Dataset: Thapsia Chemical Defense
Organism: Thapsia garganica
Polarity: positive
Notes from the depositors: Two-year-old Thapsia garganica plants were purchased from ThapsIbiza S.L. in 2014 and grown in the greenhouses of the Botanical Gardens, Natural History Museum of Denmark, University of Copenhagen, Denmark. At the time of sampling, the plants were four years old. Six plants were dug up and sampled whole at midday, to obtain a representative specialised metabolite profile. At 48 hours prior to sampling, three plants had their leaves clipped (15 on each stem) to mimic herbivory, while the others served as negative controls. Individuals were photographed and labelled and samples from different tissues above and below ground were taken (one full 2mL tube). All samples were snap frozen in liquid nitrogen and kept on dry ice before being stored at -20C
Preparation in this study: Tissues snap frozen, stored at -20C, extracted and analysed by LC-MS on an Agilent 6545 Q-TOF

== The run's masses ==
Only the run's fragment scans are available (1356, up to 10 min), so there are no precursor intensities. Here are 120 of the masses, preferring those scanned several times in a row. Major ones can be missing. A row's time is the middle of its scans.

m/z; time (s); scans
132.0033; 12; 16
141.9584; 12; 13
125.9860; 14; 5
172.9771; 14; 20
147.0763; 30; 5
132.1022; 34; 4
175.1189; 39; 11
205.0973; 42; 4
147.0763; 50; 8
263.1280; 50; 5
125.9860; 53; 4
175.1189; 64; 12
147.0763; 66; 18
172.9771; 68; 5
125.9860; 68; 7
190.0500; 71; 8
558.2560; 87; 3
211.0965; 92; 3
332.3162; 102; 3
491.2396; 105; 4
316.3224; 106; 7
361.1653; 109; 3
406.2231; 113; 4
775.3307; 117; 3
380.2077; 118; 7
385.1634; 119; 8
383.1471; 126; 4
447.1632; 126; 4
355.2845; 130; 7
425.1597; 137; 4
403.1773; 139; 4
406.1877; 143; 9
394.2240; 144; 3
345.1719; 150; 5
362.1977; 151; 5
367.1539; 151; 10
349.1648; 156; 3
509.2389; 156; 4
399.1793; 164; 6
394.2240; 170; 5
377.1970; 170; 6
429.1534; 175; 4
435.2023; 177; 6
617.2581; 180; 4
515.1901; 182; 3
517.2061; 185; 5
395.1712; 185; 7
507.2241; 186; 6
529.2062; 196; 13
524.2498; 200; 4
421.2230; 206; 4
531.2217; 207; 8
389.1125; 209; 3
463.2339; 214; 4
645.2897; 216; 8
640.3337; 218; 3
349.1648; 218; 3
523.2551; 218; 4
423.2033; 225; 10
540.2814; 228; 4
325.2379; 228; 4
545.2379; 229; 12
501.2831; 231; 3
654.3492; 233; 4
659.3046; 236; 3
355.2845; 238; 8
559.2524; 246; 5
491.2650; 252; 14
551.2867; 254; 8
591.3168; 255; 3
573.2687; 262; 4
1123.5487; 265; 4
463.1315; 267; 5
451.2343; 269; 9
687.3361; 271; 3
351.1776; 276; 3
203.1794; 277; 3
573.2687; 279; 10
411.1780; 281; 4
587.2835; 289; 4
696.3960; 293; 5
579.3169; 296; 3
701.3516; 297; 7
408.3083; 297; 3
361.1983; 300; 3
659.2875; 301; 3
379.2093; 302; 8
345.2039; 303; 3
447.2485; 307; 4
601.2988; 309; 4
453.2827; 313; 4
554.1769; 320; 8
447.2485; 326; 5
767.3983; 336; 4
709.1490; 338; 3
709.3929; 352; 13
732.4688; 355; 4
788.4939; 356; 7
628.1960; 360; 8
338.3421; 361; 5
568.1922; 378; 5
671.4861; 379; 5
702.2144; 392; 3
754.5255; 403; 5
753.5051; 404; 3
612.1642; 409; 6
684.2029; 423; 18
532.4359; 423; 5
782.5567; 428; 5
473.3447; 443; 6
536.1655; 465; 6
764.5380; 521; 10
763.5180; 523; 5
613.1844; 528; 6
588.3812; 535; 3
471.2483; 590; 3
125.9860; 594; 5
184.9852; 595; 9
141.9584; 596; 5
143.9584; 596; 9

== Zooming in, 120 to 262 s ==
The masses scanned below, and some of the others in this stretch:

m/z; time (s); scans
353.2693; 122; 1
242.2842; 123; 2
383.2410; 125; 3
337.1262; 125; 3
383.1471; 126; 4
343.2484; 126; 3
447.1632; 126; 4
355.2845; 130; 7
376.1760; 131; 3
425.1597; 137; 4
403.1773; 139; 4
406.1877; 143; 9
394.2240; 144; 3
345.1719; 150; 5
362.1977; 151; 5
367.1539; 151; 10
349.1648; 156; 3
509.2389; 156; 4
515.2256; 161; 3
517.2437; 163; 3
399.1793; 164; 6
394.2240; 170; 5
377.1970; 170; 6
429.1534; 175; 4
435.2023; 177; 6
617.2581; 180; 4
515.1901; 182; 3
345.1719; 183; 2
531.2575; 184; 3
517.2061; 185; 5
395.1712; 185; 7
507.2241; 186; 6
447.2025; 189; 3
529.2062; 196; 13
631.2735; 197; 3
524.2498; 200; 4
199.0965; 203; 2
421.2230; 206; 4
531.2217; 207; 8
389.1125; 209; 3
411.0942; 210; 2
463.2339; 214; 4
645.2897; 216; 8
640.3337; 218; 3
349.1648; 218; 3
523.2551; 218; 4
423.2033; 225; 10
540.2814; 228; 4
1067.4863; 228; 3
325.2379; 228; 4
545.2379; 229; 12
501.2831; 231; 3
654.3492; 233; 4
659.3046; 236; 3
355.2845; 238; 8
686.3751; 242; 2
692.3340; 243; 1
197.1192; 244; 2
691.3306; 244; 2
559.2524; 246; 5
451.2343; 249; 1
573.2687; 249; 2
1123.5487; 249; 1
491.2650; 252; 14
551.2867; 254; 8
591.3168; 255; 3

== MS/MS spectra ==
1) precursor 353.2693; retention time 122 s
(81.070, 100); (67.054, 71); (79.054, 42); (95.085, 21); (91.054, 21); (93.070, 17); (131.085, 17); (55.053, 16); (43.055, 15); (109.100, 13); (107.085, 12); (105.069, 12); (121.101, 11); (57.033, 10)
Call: Likely the lipid MG 18:3 (C21H36O4, [M+H]+).
Peak formulas, by exact mass: 131.085 = C10H11+; 121.101 = C9H13+; 109.100 = C8H13+; 107.085 = C8H11+; 105.069 = C8H9+; 95.085 = C7H11+; 93.070 = C7H9+; 91.054 = C7H7+; 81.070 = C6H9+; 79.054 = C6H7+; 67.054 = C5H7+; 57.033 = C3H5O+; 43.055 = C3H7+

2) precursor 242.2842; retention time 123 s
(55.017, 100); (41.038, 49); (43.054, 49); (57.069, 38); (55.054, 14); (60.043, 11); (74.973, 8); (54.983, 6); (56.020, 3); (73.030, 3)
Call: Composition C16H36N+; not identified further.
Peak formulas, by exact mass: 57.069 = C4H9+; 55.054 = C4H7+; 43.054 = C3H7+; 41.038 = C3H5+

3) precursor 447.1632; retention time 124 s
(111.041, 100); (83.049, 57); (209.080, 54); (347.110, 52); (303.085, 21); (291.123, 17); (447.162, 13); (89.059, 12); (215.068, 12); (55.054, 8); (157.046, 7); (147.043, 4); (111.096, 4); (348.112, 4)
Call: Ion C21H28NaO9+, likely [M+Na]+ of C21H28O9; structure open.
Chance of each structure for C21H28O9 [M+Na]+: CC=C(C)C(=O)OC(c1cc(OC)c2c(c1)OCO2)C(C)OC(=O)C(C)(O)C(C)O (in silico) (0.16); none of these (0.84)
Peak formulas, by exact mass: 447.162 = precursor; 291.123 = C16H19O5+; 215.068 = C11H12NaO3+; 209.080 = C11H13O4+; 157.046 = C5H10NaO4+; 147.043 = C9H7O2+; 111.041 = C4H8NaO2+; 89.059 = C4H9O2+; 83.049 = C5H7O+; 55.054 = C4H7+

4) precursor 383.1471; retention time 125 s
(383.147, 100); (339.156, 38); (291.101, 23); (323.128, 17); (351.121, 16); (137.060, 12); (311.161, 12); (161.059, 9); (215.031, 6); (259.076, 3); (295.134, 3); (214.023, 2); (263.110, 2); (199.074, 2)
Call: Ion formula probably C20H24NaO6+. A better scan would help confirm this.
Peak formulas, by exact mass: 383.147 = precursor; 351.121 = C19H20NaO5+ (CH4O lost); 339.156 = C19H24NaO4+ (CO2 lost); 323.128 = C20H19O4+; 295.134 = C19H19O3+; 291.101 = C19H15O3+; 259.076 = C18H11O2+; 215.031 = C10H8NaO4+; 199.074 = C13H11O2+; 161.059 = C10H9O2+; 137.060 = C8H9O2+

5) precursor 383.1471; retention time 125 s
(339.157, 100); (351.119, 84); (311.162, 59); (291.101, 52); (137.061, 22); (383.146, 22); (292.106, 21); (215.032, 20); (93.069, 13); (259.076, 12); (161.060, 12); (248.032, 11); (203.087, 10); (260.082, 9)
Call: Ion formula probably C20H24NaO6+. A better scan would help confirm this.
Peak formulas, by exact mass: 383.146 = precursor; 351.119 = C19H20NaO5+ (CH4O lost); 339.157 = C19H24NaO4+ (CO2 lost); 291.101 = C19H15O3+; 259.076 = C18H11O2+; 248.032 = C12H8O6+•; 203.087 = C7H16NaO5+; 161.060 = C10H9O2+; 93.069 = C7H9+

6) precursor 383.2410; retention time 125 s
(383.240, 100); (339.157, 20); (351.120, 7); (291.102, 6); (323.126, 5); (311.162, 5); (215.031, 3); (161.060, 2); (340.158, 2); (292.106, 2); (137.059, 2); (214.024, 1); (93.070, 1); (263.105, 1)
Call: Ion formula probably C19H36NaO6+. This ion alone may not settle the call.

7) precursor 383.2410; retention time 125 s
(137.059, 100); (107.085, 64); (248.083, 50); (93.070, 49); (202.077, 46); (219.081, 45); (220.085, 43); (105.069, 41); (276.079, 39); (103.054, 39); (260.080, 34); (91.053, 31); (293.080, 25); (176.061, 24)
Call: A weak lead: MG 16:1;O2, C19H36O6, [M+Na]+. This ion alone may not settle the call.
Peak formulas, by exact mass: 137.059 = C8H9O2+; 107.085 = C8H11+; 105.069 = C8H9+; 103.054 = C8H7+; 93.070 = C7H9+

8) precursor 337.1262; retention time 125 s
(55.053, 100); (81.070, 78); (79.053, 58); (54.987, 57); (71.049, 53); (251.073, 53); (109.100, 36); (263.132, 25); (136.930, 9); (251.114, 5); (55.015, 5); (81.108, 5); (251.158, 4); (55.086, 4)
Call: Ion C15H22NaO7+, likely [M+Na]+ of C15H22O7; structure open. A better scan would help confirm this.
Peak formulas, by exact mass: 251.114 = C10H19O7+ (C5H3Na lost); 109.100 = C8H13+; 81.070 = C6H9+; 79.053 = C6H7+; 71.049 = C4H7O+; 55.053 = C4H7+; 55.015 = CH4NaO+

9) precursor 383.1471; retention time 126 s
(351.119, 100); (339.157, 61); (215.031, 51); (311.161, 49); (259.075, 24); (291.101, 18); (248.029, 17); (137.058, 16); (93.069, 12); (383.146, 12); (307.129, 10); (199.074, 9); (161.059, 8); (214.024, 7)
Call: Ion C20H24NaO6+, likely [M+Na]+ of C20H24O6; structure open. A better scan would help confirm this.
Peak formulas, by exact mass: 383.146 = precursor; 351.119 = C19H20NaO5+ (CH4O lost); 339.157 = C19H24NaO4+ (CO2 lost); 311.161 = C18H24NaO3+ (C2O3 lost); 307.129 = C18H20NaO3+ (C2H4O3 lost); 291.101 = C19H15O3+; 259.075 = C18H11O2+; 215.031 = C10H8NaO4+; 199.074 = C13H11O2+; 161.059 = C10H9O2+; 137.058 = C6H10NaO2+; 93.069 = C7H9+

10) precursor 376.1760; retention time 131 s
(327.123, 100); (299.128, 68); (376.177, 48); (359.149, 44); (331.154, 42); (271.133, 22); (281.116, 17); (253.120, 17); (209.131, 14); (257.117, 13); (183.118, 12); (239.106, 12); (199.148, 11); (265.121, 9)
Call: Ion C20H26NO6+, likely [M+NH4]+ of C20H22O6; structure open.
Chance of each structure for C20H22O6 [M+NH4]+: C=C1CC23CC1CCC2C12OC(=O)C(C)(C4OC4C1=O)C2C3C(=O)OC (0.22); COC12CC(C)C3(CC(c4ccoc4)OC3=O)C3CCCC(=C31)C(=O)O2 (0.06); C=CC1(C)CCC2C34OC5OC(=O)C(C=C3C=C(OC)OC(=O)C14)C52C (0.05); COC(=O)C1=CCCC2C1C(=O)CC(C)C21CC(c2ccoc2)OC1=O (0.04); COC(=O)C(C)C1OC(=O)C=C2C1=CC1OC(=O)C3(C)C=CCC2(C)C13 (in silico) (0.04); none of these (0.59)
Peak formulas, by exact mass: 376.177 = precursor; 359.149 = C20H23O6+ (NH3 lost); 331.154 = C19H23O5+ (CH3NO lost); 327.123 = C19H19O5+; 299.128 = C18H19O4+ (C2H7NO2 lost); 281.116 = C18H17O3+; 271.133 = C17H19O3+; 265.121 = C18H17O2+; 257.117 = C16H17O3+; 253.120 = C17H17O2+; 239.106 = C16H15O2+; 209.131 = C16H17+; 199.148 = C15H19+; 183.118 = C14H15+

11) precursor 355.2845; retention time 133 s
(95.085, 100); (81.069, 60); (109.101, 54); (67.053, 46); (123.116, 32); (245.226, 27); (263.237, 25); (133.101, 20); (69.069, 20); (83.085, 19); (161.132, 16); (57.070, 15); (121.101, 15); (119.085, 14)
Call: Composition C21H39O4+; not identified further.
Peak formulas, by exact mass: 263.237 = C18H31O+ (C3H8O3 lost); 245.226 = C18H29+; 161.132 = C12H17+; 133.101 = C10H13+; 123.116 = C9H15+; 121.101 = C9H13+; 119.085 = C9H11+; 109.101 = C8H13+; 95.085 = C7H11+; 83.085 = C6H11+; 81.069 = C6H9+; 69.069 = C5H9+; 67.053 = C5H7+; 57.070 = C4H9+

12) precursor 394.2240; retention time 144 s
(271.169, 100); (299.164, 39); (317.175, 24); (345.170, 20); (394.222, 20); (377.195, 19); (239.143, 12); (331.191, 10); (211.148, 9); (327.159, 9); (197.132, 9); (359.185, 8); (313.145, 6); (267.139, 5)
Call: Ion C21H32NO6+, likely [M+NH4]+ of C21H28O6; structure open.
Peak formulas, by exact mass: 394.222 = precursor; 377.195 = C21H29O6+ (NH3 lost); 359.185 = C21H27O5+ (H2O + NH3 lost); 345.170 = C20H25O5+; 331.191 = C20H27O4+ (CH5NO2 lost); 327.159 = C20H23O4+; 317.175 = C19H25O4+ (C2H7NO2 lost); 313.145 = C19H21O4+; 299.164 = C19H23O3+; 271.169 = C18H23O2+; 267.139 = C18H19O2+; 211.148 = C16H19+; 197.132 = C15H17+

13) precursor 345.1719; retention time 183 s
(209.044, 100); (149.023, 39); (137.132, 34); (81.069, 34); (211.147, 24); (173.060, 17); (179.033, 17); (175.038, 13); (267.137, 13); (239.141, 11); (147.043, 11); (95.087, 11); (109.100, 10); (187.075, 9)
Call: Ion C20H25O5+, likely [M+H]+ of C20H24O5; structure open. A better scan would help confirm this.
Chance of each structure for C20H24O5 [M+H]+: COc1c(OCC=C(C)CCC=C(C)C)c(=O)oc2c(O)cccc12 (0.14); COc1c(OCC=C(C)CCC=C(C)C)c(=O)oc2cccc(O)c12 (0.13); COc1c(OCC=C(C)CCC=C(C)C)c(=O)oc2cc(O)ccc12 (0.09); none of these (0.64)
Peak formulas, by exact mass: 267.137 = C18H19O2+ (C2H6O3 lost); 239.141 = C17H19O+; 211.147 = C16H19+; 209.044 = C10H9O5+; 187.075 = C12H11O2+; 179.033 = C9H7O4+; 175.038 = C10H7O3+; 173.060 = C11H9O2+; 149.023 = C8H5O3+; 147.043 = C9H7O2+; 137.132 = C10H17+; 109.100 = C8H13+; 81.069 = C6H9+

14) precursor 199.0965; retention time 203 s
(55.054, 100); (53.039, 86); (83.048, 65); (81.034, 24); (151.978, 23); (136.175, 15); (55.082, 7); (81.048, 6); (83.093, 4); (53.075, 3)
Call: Composition C10H15O4+; not identified further. May be an in-source fragment.
Peak formulas, by exact mass: 83.048 = C5H7O+; 81.034 = C5H5O+; 55.054 = C4H7+; 53.039 = C4H5+

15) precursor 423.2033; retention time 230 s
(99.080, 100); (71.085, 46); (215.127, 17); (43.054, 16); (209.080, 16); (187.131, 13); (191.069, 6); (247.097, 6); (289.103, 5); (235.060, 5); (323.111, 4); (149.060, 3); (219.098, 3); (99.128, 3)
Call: Ion formula probably C22H31O8+. A better scan would help confirm this.
Peak formulas, by exact mass: 247.097 = C14H15O4+; 235.060 = C12H11O5+; 215.127 = C11H19O4+; 209.080 = C11H13O4+; 191.069 = C11H11O3+; 187.131 = C10H19O3+; 99.080 = C6H11O+; 71.085 = C5H11+; 43.054 = C3H7+

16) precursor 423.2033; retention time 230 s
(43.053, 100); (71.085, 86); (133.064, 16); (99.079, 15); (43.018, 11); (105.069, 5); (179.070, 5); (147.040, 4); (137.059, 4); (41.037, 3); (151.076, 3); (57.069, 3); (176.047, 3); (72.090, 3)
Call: Ion formula probably C22H31O8+. A better scan would help confirm this.
Peak formulas, by exact mass: 179.070 = C10H11O3+; 133.064 = C9H9O+; 105.069 = C8H9+; 99.079 = C6H11O+; 71.085 = C5H11+; 43.053 = C3H7+; 43.018 = C2H3O+

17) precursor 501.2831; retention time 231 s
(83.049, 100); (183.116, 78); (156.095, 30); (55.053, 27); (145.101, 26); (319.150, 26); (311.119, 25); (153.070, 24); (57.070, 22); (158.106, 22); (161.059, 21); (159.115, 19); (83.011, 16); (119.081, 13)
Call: Ion formula probably C29H41O7+.
Peak formulas, by exact mass: 183.116 = C14H15+; 161.059 = C10H9O2+; 153.070 = C12H9+; 145.101 = C11H13+; 83.049 = C5H7O+; 57.070 = C4H9+; 55.053 = C4H7+

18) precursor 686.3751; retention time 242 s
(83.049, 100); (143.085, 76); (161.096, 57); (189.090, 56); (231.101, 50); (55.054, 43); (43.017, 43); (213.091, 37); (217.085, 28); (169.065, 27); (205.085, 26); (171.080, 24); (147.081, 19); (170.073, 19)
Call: Ion C34H56NO13+, likely [M+NH4]+ of C34H52O13; structure open.
Chance of each structure for C34H52O13 [M+NH4]+: CC=C(C)C(=O)OC1C(C)=C2C(C1OC(=O)CCCCCCC)C(C)(OC(C)=O)CC(OC(=O)CCC)C(O)(C(C)(O)C(=O)O)C2O (0.43); none of these (0.57)
Peak formulas, by exact mass: 231.101 = C14H15O3+; 217.085 = C13H13O3+; 213.091 = C14H13O2+; 205.085 = C12H13O3+; 189.090 = C12H13O2+; 171.080 = C12H11O+; 170.073 = C12H10O+•; 169.065 = C12H9O+; 161.096 = C11H13O+; 147.081 = C10H11O+; 143.085 = C11H11+; 83.049 = C5H7O+; 55.054 = C4H7+; 43.017 = C2H3O+

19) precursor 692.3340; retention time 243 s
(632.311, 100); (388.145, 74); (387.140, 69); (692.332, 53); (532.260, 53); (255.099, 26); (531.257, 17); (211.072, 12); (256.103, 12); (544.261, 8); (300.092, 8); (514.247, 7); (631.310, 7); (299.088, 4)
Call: Tentatively CC=C(C)C(=O)OC1C(C)=C2C(C1OC(=O)CCCCCCC)C(C)(OC(C)=O)CC(OC(=O)CCC)C(O)(C(C)(O)C(=O)O)C2O (C34H52O13, [M+Na]+). The selected precursor is its M+1 isotope peak.

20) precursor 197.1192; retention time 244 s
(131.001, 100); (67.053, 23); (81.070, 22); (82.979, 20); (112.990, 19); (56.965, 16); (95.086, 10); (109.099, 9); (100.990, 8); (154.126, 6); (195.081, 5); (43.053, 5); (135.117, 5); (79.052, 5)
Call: Fragments with one fitting formula: 95.086 C7H11+.

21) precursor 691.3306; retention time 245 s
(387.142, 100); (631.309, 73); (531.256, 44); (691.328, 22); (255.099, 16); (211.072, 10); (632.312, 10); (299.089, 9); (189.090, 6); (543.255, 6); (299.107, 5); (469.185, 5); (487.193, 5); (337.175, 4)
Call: Comes out with scan 18, and the two masses fit one molecule, C34H52O13, as [M+NH4]+ there and [M+Na]+ here. Tentatively CC=C(C)C(=O)OC1C(C)=C2C(C1OC(=O)CCCCCCC)C(C)(OC(C)=O)CC(OC(=O)CCC)C(O)(C(C)(O)C(=O)O)C2O (C34H52O13, [M+Na]+).
Chance of each structure for C34H52O13 [M+Na]+: CC=C(C)C(=O)OC1C(C)=C2C(C1OC(=O)CCCCCCC)C(C)(OC(C)=O)CC(OC(=O)CCC)C(O)(C(C)(O)C(=O)O)C2O (0.64); none of these (0.36)
Peak formulas, by exact mass: 691.328 = precursor; 543.255 = C28H40NaO9+; 487.193 = C24H32NaO9+; 337.175 = C20H26NaO3+; 255.099 = C14H16NaO3+; 211.072 = C12H12NaO2+

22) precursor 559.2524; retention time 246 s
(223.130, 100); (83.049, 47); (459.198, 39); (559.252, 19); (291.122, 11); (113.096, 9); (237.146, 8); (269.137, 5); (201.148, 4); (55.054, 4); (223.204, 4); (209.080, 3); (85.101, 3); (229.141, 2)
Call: Ion C28H40NaO10+, likely [M+Na]+ of C28H40O10; structure open.
Chance of each structure for C28H40O10 [M+Na]+: CC=C(C)C(=O)OC(c1cc(OC)c2c(c1)OCO2)C(C)OC(=O)C(C)(O)C(C)OC(=O)CCCCCC (in silico) (0.16); none of these (0.84)
Peak formulas, by exact mass: 559.252 = precursor; 291.122 = C16H19O5+; 269.137 = C14H21O5+; 237.146 = C12H22NaO3+; 223.130 = C11H20NaO3+; 201.148 = C11H21O3+; 113.096 = C7H13O+; 83.049 = C5H7O+; 55.054 = C4H7+

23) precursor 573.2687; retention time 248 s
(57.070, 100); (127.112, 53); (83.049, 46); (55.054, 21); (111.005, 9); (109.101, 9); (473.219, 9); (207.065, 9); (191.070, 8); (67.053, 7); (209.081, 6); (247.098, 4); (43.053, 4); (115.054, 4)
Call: Tentatively Neohelmanthicin B, CC=C(C)C(=O)OC(c1cc(OC)c2c(c1)OCO2)C(C)OC(=O)C(C)(O)C(C)OC(=O)CCCCCCC (C29H42O10, [M+Na]+).
Chance of each structure for C29H42O10 [M+Na]+: Neohelmanthicin B, CC=C(C)C(=O)OC(c1cc(OC)c2c(c1)OCO2)C(C)OC(=O)C(C)(O)C(C)OC(=O)CCCCCCC (0.66); none of these (0.34)
Peak formulas, by exact mass: 473.219 = C26H33O8+; 247.098 = C14H15O4+; 209.081 = C11H13O4+; 207.065 = C11H11O4+; 191.070 = C11H11O3+; 127.112 = C8H15O+; 111.005 = C3H4NaO3+; 109.101 = C8H13+; 83.049 = C5H7O+; 67.053 = C5H7+; 57.070 = C4H9+; 55.054 = C4H7+

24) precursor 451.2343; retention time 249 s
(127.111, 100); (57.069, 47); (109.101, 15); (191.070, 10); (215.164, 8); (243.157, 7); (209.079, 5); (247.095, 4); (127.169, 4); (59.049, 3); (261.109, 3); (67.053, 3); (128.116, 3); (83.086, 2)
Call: Fragments with one fitting formula: 109.101 C8H13+, 57.069 C4H9+. Ranked ion formulas (unconfirmed): C24H35O8+, score 0.25; C25H31N4O4+, score 0.18; C23H36N2O5P+, score 0.09.

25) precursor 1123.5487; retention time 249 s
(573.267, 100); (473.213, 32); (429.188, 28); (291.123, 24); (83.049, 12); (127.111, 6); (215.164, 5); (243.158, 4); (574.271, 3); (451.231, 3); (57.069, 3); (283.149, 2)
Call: Elutes with scan 23, and together they fit one molecule, C29H42O10, as [M+Na]+ there and [2M+Na]+ here. That would make the ion C58H84NaO20+.

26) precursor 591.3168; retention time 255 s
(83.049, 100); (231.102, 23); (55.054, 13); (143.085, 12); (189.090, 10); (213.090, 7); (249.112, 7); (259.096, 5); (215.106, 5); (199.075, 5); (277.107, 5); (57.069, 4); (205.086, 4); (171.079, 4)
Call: Ion formula probably C32H47O10+.
Peak formulas, by exact mass: 277.107 = C15H17O5+; 259.096 = C15H15O4+; 249.112 = C14H17O4+; 231.102 = C14H15O3+; 215.106 = C14H15O2+; 213.090 = C14H13O2+; 205.086 = C12H13O3+; 199.075 = C13H11O2+; 189.090 = C12H13O2+; 143.085 = C11H11+; 83.049 = C5H7O+; 57.069 = C4H9+; 55.054 = C4H7+

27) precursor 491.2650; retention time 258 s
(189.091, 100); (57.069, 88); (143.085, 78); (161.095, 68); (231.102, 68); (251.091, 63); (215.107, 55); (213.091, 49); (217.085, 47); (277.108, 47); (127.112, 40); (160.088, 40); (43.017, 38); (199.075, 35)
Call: Ion C27H39O8+, likely [M+H]+ of C27H38O8; structure open. A better scan would help confirm this.
Peak formulas, by exact mass: 277.108 = C15H17O5+; 251.091 = C13H15O5+; 231.102 = C14H15O3+; 217.085 = C13H13O3+; 215.107 = C14H15O2+; 213.091 = C14H13O2+; 199.075 = C13H11O2+; 189.091 = C12H13O2+; 161.095 = C11H13O+; 160.088 = C11H12O+•; 143.085 = C11H11+; 127.112 = C8H15O+; 57.069 = C4H9+; 43.017 = C2H3O+

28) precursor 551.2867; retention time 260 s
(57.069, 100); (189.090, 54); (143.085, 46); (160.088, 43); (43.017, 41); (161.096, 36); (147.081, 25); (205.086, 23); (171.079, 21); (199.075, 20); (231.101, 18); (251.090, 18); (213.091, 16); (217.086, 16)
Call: Ion formula probably C29H43O10+.
Peak formulas, by exact mass: 251.090 = C13H15O5+; 231.101 = C14H15O3+; 217.086 = C13H13O3+; 213.091 = C14H13O2+; 205.086 = C12H13O3+; 199.075 = C13H11O2+; 189.090 = C12H13O2+; 171.079 = C12H11O+; 161.096 = C11H13O+; 160.088 = C11H12O+•; 147.081 = C10H11O+; 143.085 = C11H11+; 57.069 = C4H9+; 43.017 = C2H3O+

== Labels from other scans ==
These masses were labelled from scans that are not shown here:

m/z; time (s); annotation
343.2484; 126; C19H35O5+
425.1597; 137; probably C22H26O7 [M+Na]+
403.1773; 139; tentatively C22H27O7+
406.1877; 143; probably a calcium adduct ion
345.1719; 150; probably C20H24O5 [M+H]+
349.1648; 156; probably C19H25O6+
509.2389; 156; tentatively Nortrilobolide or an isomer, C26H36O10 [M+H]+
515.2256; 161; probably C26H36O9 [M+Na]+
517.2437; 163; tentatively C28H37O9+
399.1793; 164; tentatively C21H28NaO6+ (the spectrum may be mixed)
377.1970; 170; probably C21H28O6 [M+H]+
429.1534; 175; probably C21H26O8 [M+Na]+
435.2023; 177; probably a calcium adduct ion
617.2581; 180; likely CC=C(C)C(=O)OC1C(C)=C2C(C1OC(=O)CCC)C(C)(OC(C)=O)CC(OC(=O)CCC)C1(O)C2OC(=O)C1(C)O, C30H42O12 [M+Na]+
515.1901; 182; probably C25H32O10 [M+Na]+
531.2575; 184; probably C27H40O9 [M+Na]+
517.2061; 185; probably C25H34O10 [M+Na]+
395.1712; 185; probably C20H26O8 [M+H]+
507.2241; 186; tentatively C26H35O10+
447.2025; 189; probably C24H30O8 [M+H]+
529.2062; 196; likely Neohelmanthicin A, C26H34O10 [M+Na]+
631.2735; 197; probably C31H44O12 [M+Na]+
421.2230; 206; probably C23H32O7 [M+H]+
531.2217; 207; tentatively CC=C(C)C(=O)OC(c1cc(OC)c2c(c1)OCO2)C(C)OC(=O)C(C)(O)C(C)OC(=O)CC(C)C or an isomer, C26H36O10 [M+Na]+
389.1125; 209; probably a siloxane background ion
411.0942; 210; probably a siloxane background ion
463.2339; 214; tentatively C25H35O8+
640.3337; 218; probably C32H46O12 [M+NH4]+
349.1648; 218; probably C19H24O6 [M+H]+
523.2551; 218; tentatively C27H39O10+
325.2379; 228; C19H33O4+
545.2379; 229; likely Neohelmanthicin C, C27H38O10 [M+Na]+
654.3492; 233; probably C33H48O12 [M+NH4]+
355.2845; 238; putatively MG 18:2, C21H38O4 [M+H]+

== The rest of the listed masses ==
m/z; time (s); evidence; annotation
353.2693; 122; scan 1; likely MG 18:3, C21H36O4 [M+H]+
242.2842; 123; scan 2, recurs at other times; C16H36N+ (perhaps background, or a peak's tail)
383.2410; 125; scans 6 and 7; tentatively MG 16:1;O2, C19H36O6 [M+Na]+
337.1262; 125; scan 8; probably C15H22O7 [M+Na]+
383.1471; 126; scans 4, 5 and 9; probably C20H24O6 [M+Na]+
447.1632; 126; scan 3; probably C21H28O9 [M+Na]+
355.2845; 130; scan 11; C21H39O4+
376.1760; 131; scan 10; probably C20H22O6 [M+NH4]+
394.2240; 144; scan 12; probably C21H28O6 [M+NH4]+
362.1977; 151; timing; probably [M+NH4]+ of the molecule that gives 345.1719 (C20H24O5)
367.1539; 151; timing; probably [M+Na]+ of the molecule that gives 345.1719 (C20H24O5)
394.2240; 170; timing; probably [M+NH4]+ of the molecule that gives 377.1970 (C21H28O6)
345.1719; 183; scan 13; probably C20H24O5 [M+H]+
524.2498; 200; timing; probably [M+NH4]+ of the molecule that gives 529.2062 (likely Neohelmanthicin A)
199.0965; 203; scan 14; C10H15O4+
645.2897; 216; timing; probably [M+Na]+ of the molecule that gives 640.3337 (C32H46O12)
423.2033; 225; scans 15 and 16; tentatively C22H31O8+
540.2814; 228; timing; probably [M+NH4]+ of the molecule that gives 545.2379 (likely Neohelmanthicin C)
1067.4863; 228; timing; probably [2M+Na]+ of the molecule that gives 545.2379 (likely Neohelmanthicin C)
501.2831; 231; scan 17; tentatively C29H41O7+
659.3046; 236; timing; probably [M+Na]+ of the molecule that gives 654.3492 (C33H48O12)
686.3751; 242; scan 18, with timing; probably [M+NH4]+ of the molecule that gives 691.3306 (C34H52O13)
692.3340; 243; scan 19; perhaps an isotope peak of C34H52NaO13+
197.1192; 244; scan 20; not assigned
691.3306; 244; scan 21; tentatively CC=C(C)C(=O)OC1C(C)=C2C(C1OC(=O)CCCCCCC)C(C)(OC(C)=O)CC(OC(=O)CCC)C(O)(C(C)(O)C(=O)O)C2O, C34H52O13 [M+Na]+
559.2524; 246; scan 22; probably C28H40O10 [M+Na]+
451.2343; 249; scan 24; not assigned
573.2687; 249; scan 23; tentatively Neohelmanthicin B, C29H42O10 [M+Na]+
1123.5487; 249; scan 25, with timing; probably [2M+Na]+ of the molecule that gives 573.2687 (tentatively Neohelmanthicin B)
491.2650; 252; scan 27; probably C27H38O8 [M+H]+
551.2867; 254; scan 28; tentatively C29H43O10+
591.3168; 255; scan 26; tentatively C32H47O10+

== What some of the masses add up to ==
- At 150 s, 3 masses probably come from one molecule, C20H24O5: 345.1719 [M+H]+, 367.1539 [M+Na]+ and 362.1977 [M+NH4]+.
- At 170 s, 2 masses probably come from one molecule, C21H28O6: 377.1970 [M+H]+ and 394.2240 [M+NH4]+.
- At 196 s, 2 masses probably come from one molecule, likely Neohelmanthicin A (C26H34O10): 529.2062 [M+Na]+ and 524.2498 [M+NH4]+.
- At 218 s, 2 masses probably come from one molecule, C32H46O12: 640.3337 [M+NH4]+ and 645.2897 [M+Na]+.
- At 229 s, 3 masses probably come from one molecule, likely Neohelmanthicin C (C27H38O10): 545.2379 [M+Na]+, 540.2814 [M+NH4]+ and 1067.4863 [2M+Na]+.
- At 233 s, 2 masses probably come from one molecule, C33H48O12: 654.3492 [M+NH4]+ and 659.3046 [M+Na]+.
- At 244 s, 2 masses probably come from one molecule, tentatively CC=C(C)C(=O)OC1C(C)=C2C(C1OC(=O)CCCCCCC)C(C)(OC(C)=O)CC(OC(=O)CCC)C(O)(C(C)(O)C(=O)O)C2O (C34H52O13): 691.3306 [M+Na]+ and 686.3751 [M+NH4]+.
- At 249 s, 2 masses probably come from one molecule, tentatively Neohelmanthicin B (C29H42O10): 573.2687 [M+Na]+ and 1123.5487 [2M+Na]+.